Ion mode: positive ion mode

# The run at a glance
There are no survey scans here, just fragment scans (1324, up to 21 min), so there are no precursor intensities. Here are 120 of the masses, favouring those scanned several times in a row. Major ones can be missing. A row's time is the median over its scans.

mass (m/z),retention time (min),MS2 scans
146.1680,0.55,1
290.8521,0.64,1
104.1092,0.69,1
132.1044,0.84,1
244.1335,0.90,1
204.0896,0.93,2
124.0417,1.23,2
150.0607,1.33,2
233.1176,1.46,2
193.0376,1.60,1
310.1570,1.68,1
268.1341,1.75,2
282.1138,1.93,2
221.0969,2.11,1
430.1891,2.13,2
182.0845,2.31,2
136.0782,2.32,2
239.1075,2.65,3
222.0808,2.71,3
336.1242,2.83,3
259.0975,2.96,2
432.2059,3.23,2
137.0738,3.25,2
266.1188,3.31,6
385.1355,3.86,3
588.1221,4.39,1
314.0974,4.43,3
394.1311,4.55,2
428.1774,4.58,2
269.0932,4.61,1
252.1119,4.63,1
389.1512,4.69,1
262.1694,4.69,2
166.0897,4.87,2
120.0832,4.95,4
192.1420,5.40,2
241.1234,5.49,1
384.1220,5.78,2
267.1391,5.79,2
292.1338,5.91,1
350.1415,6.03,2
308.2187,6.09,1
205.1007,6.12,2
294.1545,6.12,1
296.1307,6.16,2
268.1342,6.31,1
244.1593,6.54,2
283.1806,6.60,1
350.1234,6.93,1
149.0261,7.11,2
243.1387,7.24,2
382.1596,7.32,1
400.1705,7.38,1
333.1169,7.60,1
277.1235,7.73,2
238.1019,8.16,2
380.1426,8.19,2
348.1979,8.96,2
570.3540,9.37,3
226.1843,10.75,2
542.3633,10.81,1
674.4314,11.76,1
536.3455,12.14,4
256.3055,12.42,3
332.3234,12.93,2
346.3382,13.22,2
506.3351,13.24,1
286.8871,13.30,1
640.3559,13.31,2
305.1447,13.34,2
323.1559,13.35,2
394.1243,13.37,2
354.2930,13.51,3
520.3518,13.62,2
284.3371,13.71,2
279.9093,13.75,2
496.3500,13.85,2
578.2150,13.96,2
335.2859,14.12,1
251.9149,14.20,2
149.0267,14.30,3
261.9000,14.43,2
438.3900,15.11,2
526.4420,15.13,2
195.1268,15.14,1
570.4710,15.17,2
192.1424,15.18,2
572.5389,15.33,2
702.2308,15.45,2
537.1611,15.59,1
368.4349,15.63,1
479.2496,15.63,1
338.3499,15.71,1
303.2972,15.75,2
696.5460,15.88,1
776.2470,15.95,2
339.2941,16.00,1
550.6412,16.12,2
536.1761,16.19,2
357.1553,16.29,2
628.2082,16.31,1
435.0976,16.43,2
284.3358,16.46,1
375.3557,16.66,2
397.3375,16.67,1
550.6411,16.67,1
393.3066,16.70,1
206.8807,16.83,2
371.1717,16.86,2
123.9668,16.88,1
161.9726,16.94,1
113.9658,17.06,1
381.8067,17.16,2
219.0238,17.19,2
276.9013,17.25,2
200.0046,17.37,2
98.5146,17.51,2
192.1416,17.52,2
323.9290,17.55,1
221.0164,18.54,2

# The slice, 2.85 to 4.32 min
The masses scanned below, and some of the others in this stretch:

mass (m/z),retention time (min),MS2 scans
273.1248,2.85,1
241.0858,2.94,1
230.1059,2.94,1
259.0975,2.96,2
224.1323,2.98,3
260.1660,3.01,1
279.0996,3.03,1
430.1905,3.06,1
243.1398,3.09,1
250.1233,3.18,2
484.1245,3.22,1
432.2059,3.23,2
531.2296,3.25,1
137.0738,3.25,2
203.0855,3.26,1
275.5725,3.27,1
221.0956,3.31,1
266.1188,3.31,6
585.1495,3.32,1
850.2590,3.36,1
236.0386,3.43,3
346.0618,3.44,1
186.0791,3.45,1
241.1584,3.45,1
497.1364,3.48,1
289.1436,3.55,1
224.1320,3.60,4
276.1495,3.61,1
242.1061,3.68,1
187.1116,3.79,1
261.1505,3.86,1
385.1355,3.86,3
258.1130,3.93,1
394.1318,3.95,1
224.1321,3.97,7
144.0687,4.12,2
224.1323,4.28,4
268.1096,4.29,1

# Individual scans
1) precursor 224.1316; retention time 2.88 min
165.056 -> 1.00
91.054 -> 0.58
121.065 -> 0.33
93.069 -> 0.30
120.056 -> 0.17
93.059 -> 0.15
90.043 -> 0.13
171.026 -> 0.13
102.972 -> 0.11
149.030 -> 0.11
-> Ion formula probably C12H18NO3+.
Peak assignments:
91.054 C7H7+
93.069 C7H9+
121.065 C8H9O+
165.056 C9H9O3+

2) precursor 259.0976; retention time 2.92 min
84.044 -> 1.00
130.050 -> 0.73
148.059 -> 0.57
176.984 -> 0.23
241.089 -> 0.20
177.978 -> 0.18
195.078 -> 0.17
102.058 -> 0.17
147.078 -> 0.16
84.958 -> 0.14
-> Ion formula probably C10H15N2O6+. This scan alone may not settle the call.
Peak assignments:
84.044 C4H6NO+
130.050 C5H8NO3+
147.078 C5H11N2O3+
148.059 C5H10NO4+
195.078 C9H11N2O3+

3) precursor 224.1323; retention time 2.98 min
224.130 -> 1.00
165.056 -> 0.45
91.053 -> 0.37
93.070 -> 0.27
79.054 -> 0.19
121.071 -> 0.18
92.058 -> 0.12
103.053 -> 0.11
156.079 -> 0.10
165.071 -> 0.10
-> Composition C12H18NO3+; not identified further. This scan alone may not settle the call.
Peak assignments:
79.054 C6H7+
91.053 C7H7+
93.070 C7H9+
103.053 C8H7+
165.056 C9H9O3+
224.130 precursor

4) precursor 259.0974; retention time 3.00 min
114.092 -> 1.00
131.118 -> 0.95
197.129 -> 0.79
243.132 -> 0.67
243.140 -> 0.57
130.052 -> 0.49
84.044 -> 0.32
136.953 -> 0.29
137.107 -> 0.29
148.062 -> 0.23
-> Ion formula probably C10H15N2O6+. This scan alone may not settle the call.

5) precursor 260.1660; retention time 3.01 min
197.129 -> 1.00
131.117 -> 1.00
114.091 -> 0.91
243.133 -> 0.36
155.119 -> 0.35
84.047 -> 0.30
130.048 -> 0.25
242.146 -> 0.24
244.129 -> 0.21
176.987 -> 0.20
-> Ion formula probably C11H22N3O4+. This scan alone may not settle the call.
Peak assignments:
114.091 C6H12NO+
130.048 C5H8NO3+
131.117 C6H15N2O+
155.119 C8H15N2O+
197.129 C10H17N2O2+
243.133 C11H19N2O4+
244.129 C10H18N3O4+

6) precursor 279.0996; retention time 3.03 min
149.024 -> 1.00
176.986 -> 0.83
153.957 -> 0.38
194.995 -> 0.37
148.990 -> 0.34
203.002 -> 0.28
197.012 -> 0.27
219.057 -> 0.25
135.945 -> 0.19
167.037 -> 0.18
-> Reads as metal adduct ion.

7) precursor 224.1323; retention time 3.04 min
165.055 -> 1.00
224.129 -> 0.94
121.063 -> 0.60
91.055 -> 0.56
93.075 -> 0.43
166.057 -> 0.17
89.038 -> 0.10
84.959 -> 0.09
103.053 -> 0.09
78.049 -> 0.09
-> Ion formula probably C12H18NO3+. This scan alone may not settle the call.
Peak assignments:
89.038 C7H5+
91.055 C7H7+
103.053 C8H7+
121.063 C8H9O+
165.055 C9H9O3+
224.129 precursor

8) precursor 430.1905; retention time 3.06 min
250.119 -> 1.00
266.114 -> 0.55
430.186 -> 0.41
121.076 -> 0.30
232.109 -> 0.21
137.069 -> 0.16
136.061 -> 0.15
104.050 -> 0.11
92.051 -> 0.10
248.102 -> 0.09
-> No formula scored well. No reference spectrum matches.

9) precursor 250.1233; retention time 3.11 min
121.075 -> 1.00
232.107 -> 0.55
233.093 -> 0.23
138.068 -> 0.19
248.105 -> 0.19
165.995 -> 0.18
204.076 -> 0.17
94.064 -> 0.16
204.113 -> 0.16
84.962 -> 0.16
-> Mass differences fit NH3 to 233.093. Formula candidates: C12H16N3O3+ 0.52. Assuming C12H16N3O3+: assigned product ions: 233.093 C12H13N2O3+, 232.107 C12H14N3O2+, 204.113 C11H14N3O+, 204.076 C10H10N3O2+, 121.075 C7H9N2+, 94.064 C6H8N+. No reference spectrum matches.

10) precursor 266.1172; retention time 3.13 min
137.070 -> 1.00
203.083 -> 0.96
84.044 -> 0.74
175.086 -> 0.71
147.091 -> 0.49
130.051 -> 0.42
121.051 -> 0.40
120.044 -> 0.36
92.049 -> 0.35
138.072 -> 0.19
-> Ion formula probably C12H16N3O4+.
Candidates for C12H15N3O4 [M+H]+, with the chance of each:
0.12 Agaritinal, NC(CCC(=O)NNc1ccc(C=O)cc1)C(=O)O
0.05 NC(=O)c1ccc(NC(=O)CCC(N)C(=O)O)cc1 (in silico)
0.03 NC(=O)c1cccc(NC(=O)CCC(N)C(=O)O)c1 (in silico)
0.80 not listed
Peak assignments:
84.044 C4H6NO+
92.049 C6H6N+
120.044 C7H6NO+
121.051 C4H9O4+
130.051 C5H8NO3+
137.070 C7H9N2O+
147.091 C9H11N2+
175.086 C10H11N2O+
203.083 C11H11N2O2+

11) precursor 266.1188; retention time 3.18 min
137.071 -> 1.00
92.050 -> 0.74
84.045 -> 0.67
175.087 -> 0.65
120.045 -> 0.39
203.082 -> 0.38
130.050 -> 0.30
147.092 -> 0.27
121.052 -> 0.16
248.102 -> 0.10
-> Ion C12H16N3O4+, likely [M+H]+ of C12H15N3O4; structure open.
Peak assignments:
84.045 C4H6NO+
92.050 C6H6N+
120.045 C7H6NO+
130.050 C5H8NO3+
137.071 C7H9N2O+
147.092 C9H11N2+
175.087 C10H11N2O+
203.082 C11H11N2O2+
248.102 C12H14N3O3+

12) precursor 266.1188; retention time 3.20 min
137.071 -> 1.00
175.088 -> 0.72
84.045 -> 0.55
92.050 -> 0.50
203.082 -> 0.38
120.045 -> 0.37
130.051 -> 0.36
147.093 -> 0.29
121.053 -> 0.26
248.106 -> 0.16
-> Ion C12H16N3O4+, likely [M+H]+ of C12H15N3O4; structure open.
Peak assignments:
84.045 C4H6NO+
92.050 C6H6N+
120.045 C7H6NO+
130.051 C5H8NO3+
137.071 C7H9N2O+
147.093 C9H11N2+
175.088 C10H11N2O+
203.082 C11H11N2O2+
248.106 C12H14N3O3+

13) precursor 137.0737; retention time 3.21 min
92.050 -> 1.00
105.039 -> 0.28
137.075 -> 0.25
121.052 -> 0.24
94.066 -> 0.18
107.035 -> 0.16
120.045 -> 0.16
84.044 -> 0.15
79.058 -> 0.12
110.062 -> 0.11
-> Ion formula probably C7H9N2O+. This scan alone may not settle the call.
Peak assignments:
84.044 C4H6NO+
92.050 C6H6N+
94.066 C6H8N+
110.062 C6H8NO+
120.045 C7H6NO+

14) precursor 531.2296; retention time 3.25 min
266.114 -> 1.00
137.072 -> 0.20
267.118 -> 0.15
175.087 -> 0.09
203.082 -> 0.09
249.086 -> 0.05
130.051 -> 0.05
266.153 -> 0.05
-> Elutes with scan 11, and the two masses fit one molecule, C12H15N3O4, as [M+H]+ there and [2M+H]+ here. Without that clue: Formula candidates: C32H32N2NaO4+ 0.45. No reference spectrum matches.

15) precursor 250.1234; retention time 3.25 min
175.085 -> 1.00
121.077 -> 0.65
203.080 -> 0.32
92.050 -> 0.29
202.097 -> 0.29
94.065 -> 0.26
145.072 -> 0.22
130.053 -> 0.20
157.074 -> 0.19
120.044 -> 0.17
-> Mass differences fit C5H7NO3 to 121.077. No formula scored well. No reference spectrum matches.

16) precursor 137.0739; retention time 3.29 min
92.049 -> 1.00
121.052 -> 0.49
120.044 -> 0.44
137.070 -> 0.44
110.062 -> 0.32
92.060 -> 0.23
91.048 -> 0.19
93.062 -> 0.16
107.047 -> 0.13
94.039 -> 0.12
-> Mass differences fit HCN to 110.062. Small ions: 110.062 C6H8NO+. No formula scored well. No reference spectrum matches.

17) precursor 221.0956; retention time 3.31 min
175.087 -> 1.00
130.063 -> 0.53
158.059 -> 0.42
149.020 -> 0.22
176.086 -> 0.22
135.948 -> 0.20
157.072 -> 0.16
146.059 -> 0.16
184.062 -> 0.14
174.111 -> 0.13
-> Ion formula probably C11H13N2O3+. This scan alone may not settle the call.
Peak assignments:
146.059 C9H8NO+
158.059 C10H8NO+
175.087 C10H11N2O+

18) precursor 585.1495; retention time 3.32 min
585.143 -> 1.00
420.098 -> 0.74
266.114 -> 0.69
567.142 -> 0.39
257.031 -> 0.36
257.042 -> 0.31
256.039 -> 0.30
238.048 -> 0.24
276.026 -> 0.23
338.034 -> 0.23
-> No formula scored well. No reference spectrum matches.

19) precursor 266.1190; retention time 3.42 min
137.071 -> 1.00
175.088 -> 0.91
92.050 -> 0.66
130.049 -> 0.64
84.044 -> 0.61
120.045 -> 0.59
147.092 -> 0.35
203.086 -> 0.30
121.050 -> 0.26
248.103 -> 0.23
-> Ion C12H16N3O4+, likely [M+H]+ of C12H15N3O4; structure open.
Peak assignments:
84.044 C4H6NO+
92.050 C6H6N+
120.045 C7H6NO+
130.049 C5H8NO3+
137.071 C7H9N2O+
147.092 C9H11N2+
175.088 C10H11N2O+
248.103 C12H14N3O3+

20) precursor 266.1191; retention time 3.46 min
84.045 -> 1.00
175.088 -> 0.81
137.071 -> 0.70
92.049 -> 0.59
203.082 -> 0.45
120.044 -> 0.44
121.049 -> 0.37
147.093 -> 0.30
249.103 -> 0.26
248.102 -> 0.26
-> Ion C12H16N3O4+, likely [M+H]+ of C12H15N3O4; structure open.
Peak assignments:
84.045 C4H6NO+
92.049 C6H6N+
120.044 C7H6NO+
121.049 C4H9O4+
137.071 C7H9N2O+
147.093 C9H11N2+
175.088 C10H11N2O+
203.082 C11H11N2O2+
248.102 C12H14N3O3+

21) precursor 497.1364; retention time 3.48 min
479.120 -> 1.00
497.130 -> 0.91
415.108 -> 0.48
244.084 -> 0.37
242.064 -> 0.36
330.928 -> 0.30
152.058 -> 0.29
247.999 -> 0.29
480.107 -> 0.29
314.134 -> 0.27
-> Mass differences fit NH3 to 480.107, H2O to 479.120. Formula candidates: C20H25N4O9S+ 0.22. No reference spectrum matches.

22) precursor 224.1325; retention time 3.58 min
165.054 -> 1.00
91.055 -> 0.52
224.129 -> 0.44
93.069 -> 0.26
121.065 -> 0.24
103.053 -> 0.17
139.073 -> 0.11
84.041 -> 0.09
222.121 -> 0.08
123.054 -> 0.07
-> Composition C12H18NO3+; not identified further. This scan alone may not settle the call.
Peak assignments:
91.055 C7H7+
93.069 C7H9+
103.053 C8H7+
121.065 C8H9O+
165.054 C9H9O3+

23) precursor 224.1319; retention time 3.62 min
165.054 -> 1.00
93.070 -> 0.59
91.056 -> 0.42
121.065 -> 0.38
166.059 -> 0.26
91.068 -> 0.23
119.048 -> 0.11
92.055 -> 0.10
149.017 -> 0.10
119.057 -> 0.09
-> Composition C12H18NO3+; not identified further. This scan alone may not settle the call.
Peak assignments:
93.070 C7H9+
119.048 C8H7O+
121.065 C8H9O+
165.054 C9H9O3+

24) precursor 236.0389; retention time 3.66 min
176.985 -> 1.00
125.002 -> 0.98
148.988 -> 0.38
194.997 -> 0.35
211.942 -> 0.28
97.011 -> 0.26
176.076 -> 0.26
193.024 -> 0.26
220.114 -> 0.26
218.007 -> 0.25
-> No formula scored well. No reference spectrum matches.

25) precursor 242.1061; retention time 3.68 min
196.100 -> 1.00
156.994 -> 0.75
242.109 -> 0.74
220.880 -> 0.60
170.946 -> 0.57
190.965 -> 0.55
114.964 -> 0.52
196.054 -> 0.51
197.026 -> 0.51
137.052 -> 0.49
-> Mass differences fit CH2O2 to 196.100. No formula scored well. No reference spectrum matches.

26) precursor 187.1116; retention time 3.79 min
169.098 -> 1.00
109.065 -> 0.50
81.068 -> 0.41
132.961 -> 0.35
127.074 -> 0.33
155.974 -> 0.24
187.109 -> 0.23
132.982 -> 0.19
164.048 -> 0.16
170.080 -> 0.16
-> No formula scored well. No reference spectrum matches.

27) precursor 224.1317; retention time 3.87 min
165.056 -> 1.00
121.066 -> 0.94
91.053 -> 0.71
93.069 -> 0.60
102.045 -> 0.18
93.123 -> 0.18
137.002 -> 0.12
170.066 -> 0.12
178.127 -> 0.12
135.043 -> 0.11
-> Ion formula probably C12H18NO3+.
Peak assignments:
91.053 C7H7+
93.069 C7H9+
121.066 C8H9O+
135.043 C8H7O2+
165.056 C9H9O3+

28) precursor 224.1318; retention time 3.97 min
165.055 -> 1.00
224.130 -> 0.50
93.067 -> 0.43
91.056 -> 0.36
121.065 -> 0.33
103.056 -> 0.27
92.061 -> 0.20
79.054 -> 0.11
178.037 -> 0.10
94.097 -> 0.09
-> Composition C12H18NO3+; not identified further. This scan alone may not settle the call.
Peak assignments:
79.054 C6H7+
91.056 C7H7+
121.065 C8H9O+
165.055 C9H9O3+
224.130 precursor

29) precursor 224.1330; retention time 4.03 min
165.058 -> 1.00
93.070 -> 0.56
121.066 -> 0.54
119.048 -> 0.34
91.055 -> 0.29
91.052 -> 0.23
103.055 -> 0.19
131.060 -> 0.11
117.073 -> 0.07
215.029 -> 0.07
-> Composition C12H18NO3+; not identified further.
Peak assignments:
91.055 C7H7+
93.070 C7H9+
103.055 C8H7+
119.048 C8H7O+
121.066 C8H9O+

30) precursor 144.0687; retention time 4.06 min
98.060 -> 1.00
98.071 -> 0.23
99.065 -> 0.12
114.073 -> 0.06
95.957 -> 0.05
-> Ion C6H10NO3+, likely [M+H]+ of C6H9NO3; structure open.
Peak assignments:
98.060 C5H8NO+

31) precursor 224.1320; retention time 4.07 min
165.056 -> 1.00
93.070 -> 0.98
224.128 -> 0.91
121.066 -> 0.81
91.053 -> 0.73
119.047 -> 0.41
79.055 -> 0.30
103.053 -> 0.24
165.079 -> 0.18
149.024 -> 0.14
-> Ion formula probably C12H18NO3+.
Peak assignments:
79.055 C6H7+
91.053 C7H7+
93.070 C7H9+
103.053 C8H7+
119.047 C8H7O+
121.066 C8H9O+
165.056 C9H9O3+
224.128 precursor

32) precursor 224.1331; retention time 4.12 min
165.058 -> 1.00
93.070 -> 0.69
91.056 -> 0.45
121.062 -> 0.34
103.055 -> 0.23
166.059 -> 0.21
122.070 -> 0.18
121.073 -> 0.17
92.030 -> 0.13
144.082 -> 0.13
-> Mass differences fit C3H9N to 165.058. Formula candidates: C9H22NO3S+ 0.15. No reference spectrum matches.

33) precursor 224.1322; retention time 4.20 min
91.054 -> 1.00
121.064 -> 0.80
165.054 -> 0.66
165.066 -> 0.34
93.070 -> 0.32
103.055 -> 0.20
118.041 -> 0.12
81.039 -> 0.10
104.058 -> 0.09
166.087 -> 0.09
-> Ion formula probably C12H18NO3+.
Peak assignments:
91.054 C7H7+
93.070 C7H9+
103.055 C8H7+
121.064 C8H9O+
165.054 C9H9O3+
166.087 C9H12NO2+

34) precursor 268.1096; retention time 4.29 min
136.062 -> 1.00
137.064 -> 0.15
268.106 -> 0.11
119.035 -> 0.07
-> [M+H]+ of C10H13N5O4, probably Adenosine, Nc1ncnc2c1ncn2C1OC(CO)C(O)C1O.
Candidates for C10H13N5O4 [M+H]+, with the chance of each:
0.72 Adenosine, Nc1ncnc2c1ncn2C1OC(CO)C(O)C1O
0.28 not listed
Peak assignments:
136.062 C5H6N5+ protonated adenine
268.106 precursor

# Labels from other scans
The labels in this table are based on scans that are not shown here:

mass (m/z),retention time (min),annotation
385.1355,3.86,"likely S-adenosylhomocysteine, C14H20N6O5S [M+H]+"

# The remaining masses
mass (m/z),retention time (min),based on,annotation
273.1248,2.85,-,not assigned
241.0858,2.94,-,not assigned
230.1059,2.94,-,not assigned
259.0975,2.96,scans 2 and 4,tentatively C10H15N2O6+
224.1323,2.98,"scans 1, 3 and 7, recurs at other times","tentatively C12H18NO3+ (perhaps background, or a peak's tail)"
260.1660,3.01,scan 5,tentatively C11H22N3O4+
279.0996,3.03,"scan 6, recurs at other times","probably a metal adduct ion (perhaps background, or a peak's tail)"
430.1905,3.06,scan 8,not assigned
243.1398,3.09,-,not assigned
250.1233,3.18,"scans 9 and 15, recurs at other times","not assigned (perhaps background, or a peak's tail)"
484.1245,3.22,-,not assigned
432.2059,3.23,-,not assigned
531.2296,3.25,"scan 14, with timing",probably [2M+H]+ of the molecule that gives 266.1188 (C12H15N3O4)
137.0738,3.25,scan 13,tentatively C7H9N2O+
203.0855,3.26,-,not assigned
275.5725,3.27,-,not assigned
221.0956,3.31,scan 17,tentatively C11H13N2O3+
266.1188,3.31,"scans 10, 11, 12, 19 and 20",probably C12H15N3O4 [M+H]+
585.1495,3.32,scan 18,not assigned
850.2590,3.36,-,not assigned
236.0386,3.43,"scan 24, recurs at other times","not assigned (perhaps background, or a peak's tail)"
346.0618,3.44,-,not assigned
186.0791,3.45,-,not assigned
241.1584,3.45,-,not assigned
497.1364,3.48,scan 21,not assigned
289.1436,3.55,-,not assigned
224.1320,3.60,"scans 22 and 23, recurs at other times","probably C12H18NO3+ (perhaps background, or a peak's tail)"
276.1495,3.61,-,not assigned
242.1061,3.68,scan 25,not assigned
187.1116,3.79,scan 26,not assigned
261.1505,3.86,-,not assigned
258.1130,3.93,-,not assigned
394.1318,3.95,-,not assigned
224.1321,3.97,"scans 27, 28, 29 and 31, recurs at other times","tentatively C12H18NO3+ (perhaps background, or a peak's tail)"
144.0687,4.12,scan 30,probably C6H9NO3 [M+H]+
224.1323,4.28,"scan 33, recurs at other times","tentatively C12H18NO3+ (perhaps background, or a peak's tail)"
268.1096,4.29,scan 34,"likely Adenosine, C10H13N5O4 [M+H]+"

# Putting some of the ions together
- At 3.31 min, 2 masses probably come from one molecule, C12H15N3O4: 266.1188 [M+H]+ and 531.2296 [2M+H]+.